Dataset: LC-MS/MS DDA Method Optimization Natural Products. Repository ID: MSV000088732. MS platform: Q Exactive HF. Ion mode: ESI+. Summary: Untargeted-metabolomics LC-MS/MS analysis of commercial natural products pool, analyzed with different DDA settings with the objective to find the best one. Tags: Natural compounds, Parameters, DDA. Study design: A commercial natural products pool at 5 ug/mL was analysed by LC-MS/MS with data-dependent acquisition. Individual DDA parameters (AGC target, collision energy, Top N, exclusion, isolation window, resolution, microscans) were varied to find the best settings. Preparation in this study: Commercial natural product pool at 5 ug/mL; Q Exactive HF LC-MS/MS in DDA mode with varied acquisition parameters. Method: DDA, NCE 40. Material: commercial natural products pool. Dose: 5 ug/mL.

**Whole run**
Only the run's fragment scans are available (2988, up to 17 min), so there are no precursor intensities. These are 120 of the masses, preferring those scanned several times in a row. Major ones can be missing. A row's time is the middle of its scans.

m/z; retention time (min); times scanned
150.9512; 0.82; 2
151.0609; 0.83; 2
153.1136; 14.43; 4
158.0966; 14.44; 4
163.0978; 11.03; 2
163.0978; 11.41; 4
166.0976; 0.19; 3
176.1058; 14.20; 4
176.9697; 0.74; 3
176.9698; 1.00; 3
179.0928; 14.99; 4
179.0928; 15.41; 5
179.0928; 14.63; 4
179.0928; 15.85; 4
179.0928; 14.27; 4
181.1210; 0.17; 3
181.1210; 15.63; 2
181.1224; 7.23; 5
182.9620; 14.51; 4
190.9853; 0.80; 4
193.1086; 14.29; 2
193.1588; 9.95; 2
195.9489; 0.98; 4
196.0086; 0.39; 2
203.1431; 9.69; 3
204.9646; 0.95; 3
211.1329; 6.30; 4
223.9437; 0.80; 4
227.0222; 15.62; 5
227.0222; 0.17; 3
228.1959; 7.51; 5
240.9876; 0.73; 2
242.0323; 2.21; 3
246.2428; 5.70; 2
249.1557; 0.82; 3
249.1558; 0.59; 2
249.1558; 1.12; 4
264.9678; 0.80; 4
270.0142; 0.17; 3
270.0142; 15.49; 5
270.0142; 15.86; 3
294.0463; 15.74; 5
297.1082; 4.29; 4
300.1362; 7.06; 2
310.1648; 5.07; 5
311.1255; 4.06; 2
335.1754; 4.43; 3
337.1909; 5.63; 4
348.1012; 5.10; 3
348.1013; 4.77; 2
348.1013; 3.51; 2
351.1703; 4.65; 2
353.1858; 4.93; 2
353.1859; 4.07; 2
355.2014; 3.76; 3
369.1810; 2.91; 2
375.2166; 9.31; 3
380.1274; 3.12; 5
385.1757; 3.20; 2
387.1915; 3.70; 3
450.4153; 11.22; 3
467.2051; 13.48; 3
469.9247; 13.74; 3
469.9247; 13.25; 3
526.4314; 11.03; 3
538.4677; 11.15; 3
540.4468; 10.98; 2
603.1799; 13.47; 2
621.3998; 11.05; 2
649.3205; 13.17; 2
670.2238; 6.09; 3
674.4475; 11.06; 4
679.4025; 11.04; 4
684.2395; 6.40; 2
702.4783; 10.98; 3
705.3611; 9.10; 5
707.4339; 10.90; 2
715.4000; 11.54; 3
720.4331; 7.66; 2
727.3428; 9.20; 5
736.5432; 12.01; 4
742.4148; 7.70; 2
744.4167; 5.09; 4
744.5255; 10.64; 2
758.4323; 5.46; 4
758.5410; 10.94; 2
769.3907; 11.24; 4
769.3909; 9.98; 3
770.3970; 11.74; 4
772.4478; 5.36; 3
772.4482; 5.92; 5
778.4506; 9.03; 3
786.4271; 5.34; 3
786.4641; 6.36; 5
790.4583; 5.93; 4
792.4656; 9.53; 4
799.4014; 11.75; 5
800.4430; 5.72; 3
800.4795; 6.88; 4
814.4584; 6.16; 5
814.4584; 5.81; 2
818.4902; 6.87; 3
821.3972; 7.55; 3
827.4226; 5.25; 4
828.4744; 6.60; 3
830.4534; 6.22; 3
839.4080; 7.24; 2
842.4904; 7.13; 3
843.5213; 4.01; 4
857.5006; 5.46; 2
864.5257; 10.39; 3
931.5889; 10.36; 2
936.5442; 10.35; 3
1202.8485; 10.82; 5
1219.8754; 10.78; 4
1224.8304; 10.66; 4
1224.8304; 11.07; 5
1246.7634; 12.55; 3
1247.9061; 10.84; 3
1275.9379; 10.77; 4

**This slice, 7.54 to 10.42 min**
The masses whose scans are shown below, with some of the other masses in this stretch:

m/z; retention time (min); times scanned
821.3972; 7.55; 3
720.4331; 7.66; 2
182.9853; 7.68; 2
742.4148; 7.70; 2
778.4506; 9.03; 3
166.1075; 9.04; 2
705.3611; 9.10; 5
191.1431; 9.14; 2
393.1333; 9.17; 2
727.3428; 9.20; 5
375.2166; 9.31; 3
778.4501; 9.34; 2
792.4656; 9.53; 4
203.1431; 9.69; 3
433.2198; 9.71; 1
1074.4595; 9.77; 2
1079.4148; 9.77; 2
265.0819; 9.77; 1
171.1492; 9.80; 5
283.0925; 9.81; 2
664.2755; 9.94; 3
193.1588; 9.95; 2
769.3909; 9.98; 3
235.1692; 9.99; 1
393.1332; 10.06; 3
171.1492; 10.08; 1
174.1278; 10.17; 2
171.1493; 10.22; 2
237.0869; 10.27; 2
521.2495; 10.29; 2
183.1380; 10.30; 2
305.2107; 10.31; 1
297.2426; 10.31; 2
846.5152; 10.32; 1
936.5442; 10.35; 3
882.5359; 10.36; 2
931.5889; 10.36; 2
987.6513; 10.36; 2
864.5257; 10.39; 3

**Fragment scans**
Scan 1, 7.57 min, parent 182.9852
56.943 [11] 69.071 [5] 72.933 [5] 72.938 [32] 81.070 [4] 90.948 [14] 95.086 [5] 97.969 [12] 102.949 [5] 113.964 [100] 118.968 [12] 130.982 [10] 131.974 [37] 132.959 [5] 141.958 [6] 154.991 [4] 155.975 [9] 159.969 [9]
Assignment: Reads as inorganic or metal-containing ion.

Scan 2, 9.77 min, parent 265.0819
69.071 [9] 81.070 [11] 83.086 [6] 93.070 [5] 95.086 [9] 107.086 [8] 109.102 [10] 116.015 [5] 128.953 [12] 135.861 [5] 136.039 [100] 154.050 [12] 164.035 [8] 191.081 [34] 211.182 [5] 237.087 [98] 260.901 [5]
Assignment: Ion formula C12H13N2O5+; adduct and structure open.
Fragment ions:
69.071 C5H9+ loss of C7H4N2O5
81.070 C6H9+ loss of C6H4N2O5
93.070 C7H9+ loss of C5H4N2O5
107.086 C8H11+ loss of C4H2N2O5
136.039 C7H6NO2+ loss of C5H7NO3
154.050 C7H8NO3+ loss of C5H5NO2
164.035 C8H6NO3+ loss of C4H7NO2
191.081 C10H11N2O2+ loss of C2H2O3
237.087 C11H13N2O4+ loss of CO
Candidates, with the chance of each:
CC1OC(=O)C1NC(=O)c1cccc(NC=O)c1O as [M+H]+ (in silico): 0.07
Streptomyceamide B, CC1OC(=O)c2cccc(NC=O)c2OC(=O)C1N as [M+H]+: 0.07
N-(3-formamido-2-hydroxybenzoyl)-l-threonine, CC(O)C(NC(=O)c1cccc(NC=O)c1O)C(=O)O as [M+H-H2O]+: 0.06
CC1OC(c2cccc(NC=O)c2O)=NC1C(=O)O as [M+H]+ (in silico): 0.06
not listed: 0.74

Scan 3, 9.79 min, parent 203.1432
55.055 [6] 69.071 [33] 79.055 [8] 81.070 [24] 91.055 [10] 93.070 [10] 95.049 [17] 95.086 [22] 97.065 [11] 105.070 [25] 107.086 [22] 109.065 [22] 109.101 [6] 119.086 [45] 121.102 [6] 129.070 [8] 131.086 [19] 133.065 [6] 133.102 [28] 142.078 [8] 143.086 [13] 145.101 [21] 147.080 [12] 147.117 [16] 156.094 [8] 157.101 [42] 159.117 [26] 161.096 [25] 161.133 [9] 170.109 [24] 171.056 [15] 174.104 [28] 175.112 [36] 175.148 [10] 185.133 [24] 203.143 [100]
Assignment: Ion formula C14H19O+; adduct and structure open.
Fragment ions:
55.055 C4H7+ loss of C10H12O
69.071 C5H9+ loss of C9H10O
79.055 C6H7+ loss of C8H12O
81.070 C6H9+ loss of C8H10O
91.055 C7H7+ loss of C7H12O
93.070 C7H9+ loss of C7H10O
95.049 C6H7O+ loss of C8H12
95.086 C7H11+ loss of C7H8O
97.065 C6H9O+ loss of C8H10
105.070 C8H9+ loss of C6H10O
107.086 C8H11+ loss of C6H8O
109.065 C7H9O+ loss of C7H10
109.101 C8H13+ loss of C6H6O
119.086 C9H11+ loss of C5H8O
121.102 C9H13+ loss of C5H6O
129.070 C10H9+ loss of C4H10O
131.086 C10H11+ loss of C4H8O
133.065 C9H9O+ loss of C5H10
133.102 C10H13+ loss of C4H6O
142.078 C11H10+•
143.086 C11H11+ loss of C3H8O
145.101 C11H13+ loss of C3H6O
147.080 C10H11O+ loss of C4H8
147.117 C11H15+ loss of C3H4O
156.094 C12H12+•
157.101 C12H13+ loss of C2H6O
159.117 C12H15+ loss of C2H4O
161.096 C11H13O+ loss of C3H6
161.133 C12H17+ loss of C2H2O
170.109 C13H14+•
174.104 C12H14O+•
175.112 C12H15O+ loss of C2H4
175.148 C13H19+ loss of CO
185.133 C14H17+ loss of H2O
203.143 C14H19O+ (precursor)

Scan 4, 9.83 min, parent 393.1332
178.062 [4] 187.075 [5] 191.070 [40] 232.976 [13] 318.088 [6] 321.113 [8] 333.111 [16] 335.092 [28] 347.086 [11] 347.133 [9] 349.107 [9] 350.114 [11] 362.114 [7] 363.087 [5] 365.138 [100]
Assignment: Ion formula C23H21O6+; adduct and structure open.
Fragment ions:
187.075 C12H11O2+
191.070 C11H11O3+
321.113 C20H17O4+ loss of C3H4O2
335.092 C20H15O5+ loss of C3H6O
349.107 C21H17O5+ loss of C2H4O
350.114 C21H18O5+•
363.087 C21H15O6+ loss of C2H6
365.138 C22H21O5+ loss of CO

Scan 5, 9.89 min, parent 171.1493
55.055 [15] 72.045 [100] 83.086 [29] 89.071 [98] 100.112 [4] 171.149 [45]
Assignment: Ion C9H19N2O+, likely [M+H]+ of C9H18N2O; structure open.
Fragment ions:
55.055 C4H7+ loss of C5H12N2O
72.045 C3H6NO+ loss of C6H13N
83.086 C6H11+ loss of C3H8N2O
89.071 C3H9N2O+ loss of C6H10
100.112 C6H14N+ loss of C3H5NO
171.149 C9H19N2O+ (precursor)
Candidates for C9H18N2O [M+H]+, with the chance of each:
3-Cyclohexyl-1,1-dimethylurea, CN(C)C(=O)NC1CCCCC1: 0.15
not listed: 0.85

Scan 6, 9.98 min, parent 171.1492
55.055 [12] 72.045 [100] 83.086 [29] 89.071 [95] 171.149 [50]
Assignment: Ion C9H19N2O+, likely [M+H]+ of C9H18N2O; structure open.
Fragment ions:
55.055 C4H7+ loss of C5H12N2O
72.045 C3H6NO+ loss of C6H13N
83.086 C6H11+ loss of C3H8N2O
89.071 C3H9N2O+ loss of C6H10
171.149 C9H19N2O+ (precursor)
Candidates for C9H18N2O [M+H]+, with the chance of each:
3-Cyclohexyl-1,1-dimethylurea, CN(C)C(=O)NC1CCCCC1: 0.15
not listed: 0.85

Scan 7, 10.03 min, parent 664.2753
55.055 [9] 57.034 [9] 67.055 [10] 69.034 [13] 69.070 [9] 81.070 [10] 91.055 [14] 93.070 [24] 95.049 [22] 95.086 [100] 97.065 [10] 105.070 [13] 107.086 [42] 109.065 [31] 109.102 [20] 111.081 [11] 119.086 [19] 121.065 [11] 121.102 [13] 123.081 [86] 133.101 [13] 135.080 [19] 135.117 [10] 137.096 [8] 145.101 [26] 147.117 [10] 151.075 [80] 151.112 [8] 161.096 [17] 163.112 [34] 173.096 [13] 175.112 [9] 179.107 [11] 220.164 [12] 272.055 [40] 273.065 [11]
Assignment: Ion formula C36H42NO11+; adduct and structure open.
Fragment ions:
55.055 C4H7+
57.034 C3H5O+
67.055 C5H7+
69.034 C4H5O+
69.070 C5H9+
81.070 C6H9+
91.055 C7H7+
93.070 C7H9+
95.049 C6H7O+
95.086 C7H11+
97.065 C6H9O+
105.070 C8H9+
107.086 C8H11+
109.065 C7H9O+
109.102 C8H13+
111.081 C7H11O+
119.086 C9H11+
121.065 C8H9O+
121.102 C9H13+
123.081 C8H11O+
133.101 C10H13+
135.080 C9H11O+
135.117 C10H15+
137.096 C9H13O+
145.101 C11H13+
147.117 C11H15+
151.075 C9H11O2+
151.112 C10H15O+
161.096 C11H13O+
163.112 C11H15O+
173.096 C12H13O+
175.112 C12H15O+
179.107 C11H15O2+
272.055 C14H10NO5+

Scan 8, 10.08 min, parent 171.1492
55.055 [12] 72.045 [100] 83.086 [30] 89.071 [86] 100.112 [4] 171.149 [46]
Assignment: Ion C9H19N2O+, likely [M+H]+ of C9H18N2O; structure open.
Fragment ions:
55.055 C4H7+ loss of C5H12N2O
72.045 C3H6NO+ loss of C6H13N
83.086 C6H11+ loss of C3H8N2O
89.071 C3H9N2O+ loss of C6H10
100.112 C6H14N+ loss of C3H5NO
171.149 C9H19N2O+ (precursor)
Candidates for C9H18N2O [M+H]+, with the chance of each:
3-Cyclohexyl-1,1-dimethylurea, CN(C)C(=O)NC1CCCCC1: 0.15
not listed: 0.85

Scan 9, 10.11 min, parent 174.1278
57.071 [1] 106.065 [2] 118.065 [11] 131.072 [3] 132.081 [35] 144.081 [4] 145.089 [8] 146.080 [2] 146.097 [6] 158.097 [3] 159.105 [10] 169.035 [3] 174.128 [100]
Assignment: 2,2,4-Trimethyl-1,2-dihydroquinoline, C12H15N, [M+H]+, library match (level 2). SMILES CC1=CC(C)(C)Nc2ccccc21.
Fragment ions:
118.065 C8H8N+ loss of C4H8
132.081 C9H10N+ loss of C3H6
144.081 C10H10N+ loss of C2H6
145.089 C10H11N+•
158.097 C11H12N+ loss of CH4
159.105 C11H13N+•
174.128 C12H16N+ (precursor)

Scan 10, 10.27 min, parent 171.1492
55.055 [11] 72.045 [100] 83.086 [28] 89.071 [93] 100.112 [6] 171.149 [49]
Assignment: Ion C9H19N2O+, likely [M+H]+ of C9H18N2O; structure open.
Fragment ions:
55.055 C4H7+ loss of C5H12N2O
72.045 C3H6NO+ loss of C6H13N
83.086 C6H11+ loss of C3H8N2O
89.071 C3H9N2O+ loss of C6H10
100.112 C6H14N+ loss of C3H5NO
171.149 C9H19N2O+ (precursor)
Candidates for C9H18N2O [M+H]+, with the chance of each:
3-Cyclohexyl-1,1-dimethylurea, CN(C)C(=O)NC1CCCCC1: 0.15
not listed: 0.85

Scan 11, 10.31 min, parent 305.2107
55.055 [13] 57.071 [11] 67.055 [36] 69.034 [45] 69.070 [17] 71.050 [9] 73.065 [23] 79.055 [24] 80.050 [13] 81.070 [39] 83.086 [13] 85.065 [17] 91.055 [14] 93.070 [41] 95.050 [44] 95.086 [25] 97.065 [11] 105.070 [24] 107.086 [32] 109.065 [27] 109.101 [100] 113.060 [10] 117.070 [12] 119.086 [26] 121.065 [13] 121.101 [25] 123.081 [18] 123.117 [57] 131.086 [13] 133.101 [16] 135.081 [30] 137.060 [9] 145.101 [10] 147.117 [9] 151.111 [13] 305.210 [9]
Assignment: Ion C19H29O3+, likely [M+H]+ of C19H28O3; structure open.
Fragment ions:
55.055 C4H7+
57.071 C4H9+
67.055 C5H7+
69.034 C4H5O+
69.070 C5H9+
71.050 C4H7O+
73.065 C4H9O+
79.055 C6H7+
81.070 C6H9+
83.086 C6H11+
85.065 C5H9O+
91.055 C7H7+
93.070 C7H9+
95.050 C6H7O+
95.086 C7H11+
97.065 C6H9O+
105.070 C8H9+
107.086 C8H11+ loss of C11H18O3
109.065 C7H9O+ loss of C12H20O2
109.101 C8H13+ loss of C11H16O3
113.060 C6H9O2+ loss of C13H20O
117.070 C9H9+ loss of C10H20O3
119.086 C9H11+ loss of C10H18O3
121.065 C8H9O+ loss of C11H20O2
121.101 C9H13+ loss of C10H16O3
123.081 C8H11O+ loss of C11H18O2
123.117 C9H15+ loss of C10H14O3
131.086 C10H11+ loss of C9H18O3
133.101 C10H13+ loss of C9H16O3
135.081 C9H11O+ loss of C10H18O2
137.060 C8H9O2+ loss of C11H20O
145.101 C11H13+ loss of C8H16O3
147.117 C11H15+ loss of C8H14O3
151.111 C10H15O+ loss of C9H14O2
305.210 C19H29O3+ (precursor)

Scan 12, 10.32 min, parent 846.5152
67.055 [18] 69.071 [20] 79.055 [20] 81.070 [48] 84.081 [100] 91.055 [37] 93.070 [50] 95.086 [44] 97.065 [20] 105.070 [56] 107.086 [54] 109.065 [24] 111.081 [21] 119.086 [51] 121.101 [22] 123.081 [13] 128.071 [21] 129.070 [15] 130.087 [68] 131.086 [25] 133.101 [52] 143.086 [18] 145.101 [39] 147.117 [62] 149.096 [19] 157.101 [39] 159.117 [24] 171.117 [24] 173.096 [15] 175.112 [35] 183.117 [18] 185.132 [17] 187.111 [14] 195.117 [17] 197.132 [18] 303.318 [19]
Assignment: Low-mass fragments fit 173.096 C12H13O+, 171.117 C13H15+, 159.117 C12H15+, 157.101 C12H13+, 149.096 C10H13O+, 147.117 C11H15+, 145.101 C11H13+, 143.086 C11H11+, 133.101 C10H13+, 131.086 C10H11+, 130.087 C6H12NO2+, 129.070 C10H9+, 128.071 C6H10NO2+, 123.081 C8H11O+, 121.101 C9H13+, 119.086 C9H11+, 111.081 C7H11O+, 109.065 C7H9O+, 107.086 C8H11+, 105.070 C8H9+, 97.065 C6H9O+, 95.086 C7H11+, 93.070 C7H9+, 91.055 C7H7+, 81.070 C6H9+, 79.055 C6H7+. No formula scored well. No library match.

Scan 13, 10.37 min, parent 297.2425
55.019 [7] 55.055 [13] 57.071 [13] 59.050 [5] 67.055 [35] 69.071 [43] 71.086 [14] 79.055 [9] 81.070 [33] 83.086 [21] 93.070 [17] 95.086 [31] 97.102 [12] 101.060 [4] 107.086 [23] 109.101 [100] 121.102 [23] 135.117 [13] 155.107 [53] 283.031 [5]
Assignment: Ion formula C18H33O3+; adduct and structure open.
Fragment ions:
55.019 C3H3O+
55.055 C4H7+
57.071 C4H9+
59.050 C3H7O+
67.055 C5H7+
69.071 C5H9+
71.086 C5H11+
79.055 C6H7+
81.070 C6H9+
83.086 C6H11+
93.070 C7H9+
95.086 C7H11+
97.102 C7H13+
101.060 C5H9O2+ loss of C13H24O
107.086 C8H11+ loss of C10H22O3
109.101 C8H13+ loss of C10H20O3
121.102 C9H13+ loss of C9H20O3
135.117 C10H15+ loss of C8H18O3
155.107 C9H15O2+ loss of C9H18O

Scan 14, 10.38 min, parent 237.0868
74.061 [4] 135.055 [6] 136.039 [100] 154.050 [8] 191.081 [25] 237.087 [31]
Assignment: Ion formula C11H13N2O4+; adduct and structure open. Possibly formed in the source.
Fragment ions:
74.061 C3H8NO+ loss of C8H5NO3
135.055 C7H7N2O+ loss of C4H6O3
136.039 C7H6NO2+ loss of C4H7NO2
154.050 C7H8NO3+ loss of C4H5NO
191.081 C10H11N2O2+ loss of CH2O2
237.087 C11H13N2O4+ (precursor)

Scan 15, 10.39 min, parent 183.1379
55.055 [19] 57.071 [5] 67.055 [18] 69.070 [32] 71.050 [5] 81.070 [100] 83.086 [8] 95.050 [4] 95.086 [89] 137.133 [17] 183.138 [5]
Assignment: Ion C11H19O2+, likely [M+H]+ of C11H18O2; structure open.
Fragment ions:
55.055 C4H7+ loss of C7H12O2
57.071 C4H9+ loss of C7H10O2
67.055 C5H7+ loss of C6H12O2
69.070 C5H9+ loss of C6H10O2
71.050 C4H7O+ loss of C7H12O
81.070 C6H9+ loss of C5H10O2
83.086 C6H11+ loss of C5H8O2
95.050 C6H7O+ loss of C5H12O
95.086 C7H11+ loss of C4H8O2
137.133 C10H17+ loss of CH2O2
183.138 C11H19O2+ (precursor)

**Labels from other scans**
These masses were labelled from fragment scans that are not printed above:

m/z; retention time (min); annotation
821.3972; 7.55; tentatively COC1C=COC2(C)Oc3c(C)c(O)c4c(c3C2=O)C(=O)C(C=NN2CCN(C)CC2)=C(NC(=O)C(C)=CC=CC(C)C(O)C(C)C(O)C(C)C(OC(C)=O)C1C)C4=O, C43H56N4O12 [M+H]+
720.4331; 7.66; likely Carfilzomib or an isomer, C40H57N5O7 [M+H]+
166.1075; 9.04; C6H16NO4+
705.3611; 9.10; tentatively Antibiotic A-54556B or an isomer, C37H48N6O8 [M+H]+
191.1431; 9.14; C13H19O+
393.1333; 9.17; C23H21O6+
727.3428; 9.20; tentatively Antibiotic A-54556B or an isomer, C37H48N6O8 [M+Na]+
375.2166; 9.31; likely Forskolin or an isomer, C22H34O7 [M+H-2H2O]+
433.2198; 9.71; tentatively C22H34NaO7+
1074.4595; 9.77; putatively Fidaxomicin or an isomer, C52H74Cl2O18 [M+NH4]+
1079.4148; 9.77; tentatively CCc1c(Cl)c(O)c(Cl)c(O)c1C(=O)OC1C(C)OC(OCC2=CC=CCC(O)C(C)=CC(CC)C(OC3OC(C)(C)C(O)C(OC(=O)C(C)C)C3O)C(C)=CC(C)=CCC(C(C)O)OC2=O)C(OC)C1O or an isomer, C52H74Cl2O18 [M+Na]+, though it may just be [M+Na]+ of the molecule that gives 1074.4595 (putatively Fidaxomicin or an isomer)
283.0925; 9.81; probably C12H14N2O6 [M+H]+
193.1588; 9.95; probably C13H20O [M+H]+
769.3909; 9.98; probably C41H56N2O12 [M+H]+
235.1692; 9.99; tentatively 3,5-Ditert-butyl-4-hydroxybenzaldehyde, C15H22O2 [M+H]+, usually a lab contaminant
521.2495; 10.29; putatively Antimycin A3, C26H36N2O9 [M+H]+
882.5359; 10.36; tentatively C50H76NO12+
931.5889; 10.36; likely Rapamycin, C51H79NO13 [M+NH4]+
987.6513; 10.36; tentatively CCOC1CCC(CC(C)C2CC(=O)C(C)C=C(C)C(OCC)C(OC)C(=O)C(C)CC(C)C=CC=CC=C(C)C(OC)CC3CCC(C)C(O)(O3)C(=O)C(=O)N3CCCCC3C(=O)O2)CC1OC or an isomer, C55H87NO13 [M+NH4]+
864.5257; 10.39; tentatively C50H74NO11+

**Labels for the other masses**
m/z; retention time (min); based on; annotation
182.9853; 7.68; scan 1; probably an inorganic or metal-containing ion
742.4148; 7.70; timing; probably [M+Na]+ of the molecule that gives 720.4331 (likely Carfilzomib or an isomer)
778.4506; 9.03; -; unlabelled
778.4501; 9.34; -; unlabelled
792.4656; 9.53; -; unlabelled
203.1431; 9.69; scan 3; C14H19O+
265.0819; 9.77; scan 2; C12H13N2O5+
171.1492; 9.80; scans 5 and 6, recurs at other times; probably C9H18N2O [M+H]+ (perhaps background, or a peak's tail)
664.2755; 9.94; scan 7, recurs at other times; C36H42NO11+ (perhaps background, or a peak's tail)
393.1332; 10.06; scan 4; C23H21O6+
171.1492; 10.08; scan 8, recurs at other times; probably C9H18N2O [M+H]+ (perhaps background, or a peak's tail)
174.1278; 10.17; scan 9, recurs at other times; putatively 2,2,4-Trimethyl-1,2-dihydroquinoline, C12H15N [M+H]+, usually a lab contaminant (perhaps background, or a peak's tail)
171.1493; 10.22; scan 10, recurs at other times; probably C9H18N2O [M+H]+ (perhaps background, or a peak's tail)
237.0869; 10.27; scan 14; C11H13N2O4+
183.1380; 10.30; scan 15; probably C11H18O2 [M+H]+
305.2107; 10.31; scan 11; probably C19H28O3 [M+H]+
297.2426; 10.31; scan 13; C18H33O3+
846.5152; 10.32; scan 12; unlabelled
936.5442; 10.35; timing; probably [M+Na]+ of the molecule that gives 931.5889 (likely Rapamycin)

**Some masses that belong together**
- At 7.66 min, 2 masses probably come from one molecule, likely Carfilzomib or an isomer (C40H57N5O7): 720.4331 [M+H]+ and 742.4148 [M+Na]+.
- At 10.36 min, 2 masses probably come from one molecule, likely Rapamycin (C51H79NO13): 931.5889 [M+NH4]+ and 936.5442 [M+Na]+.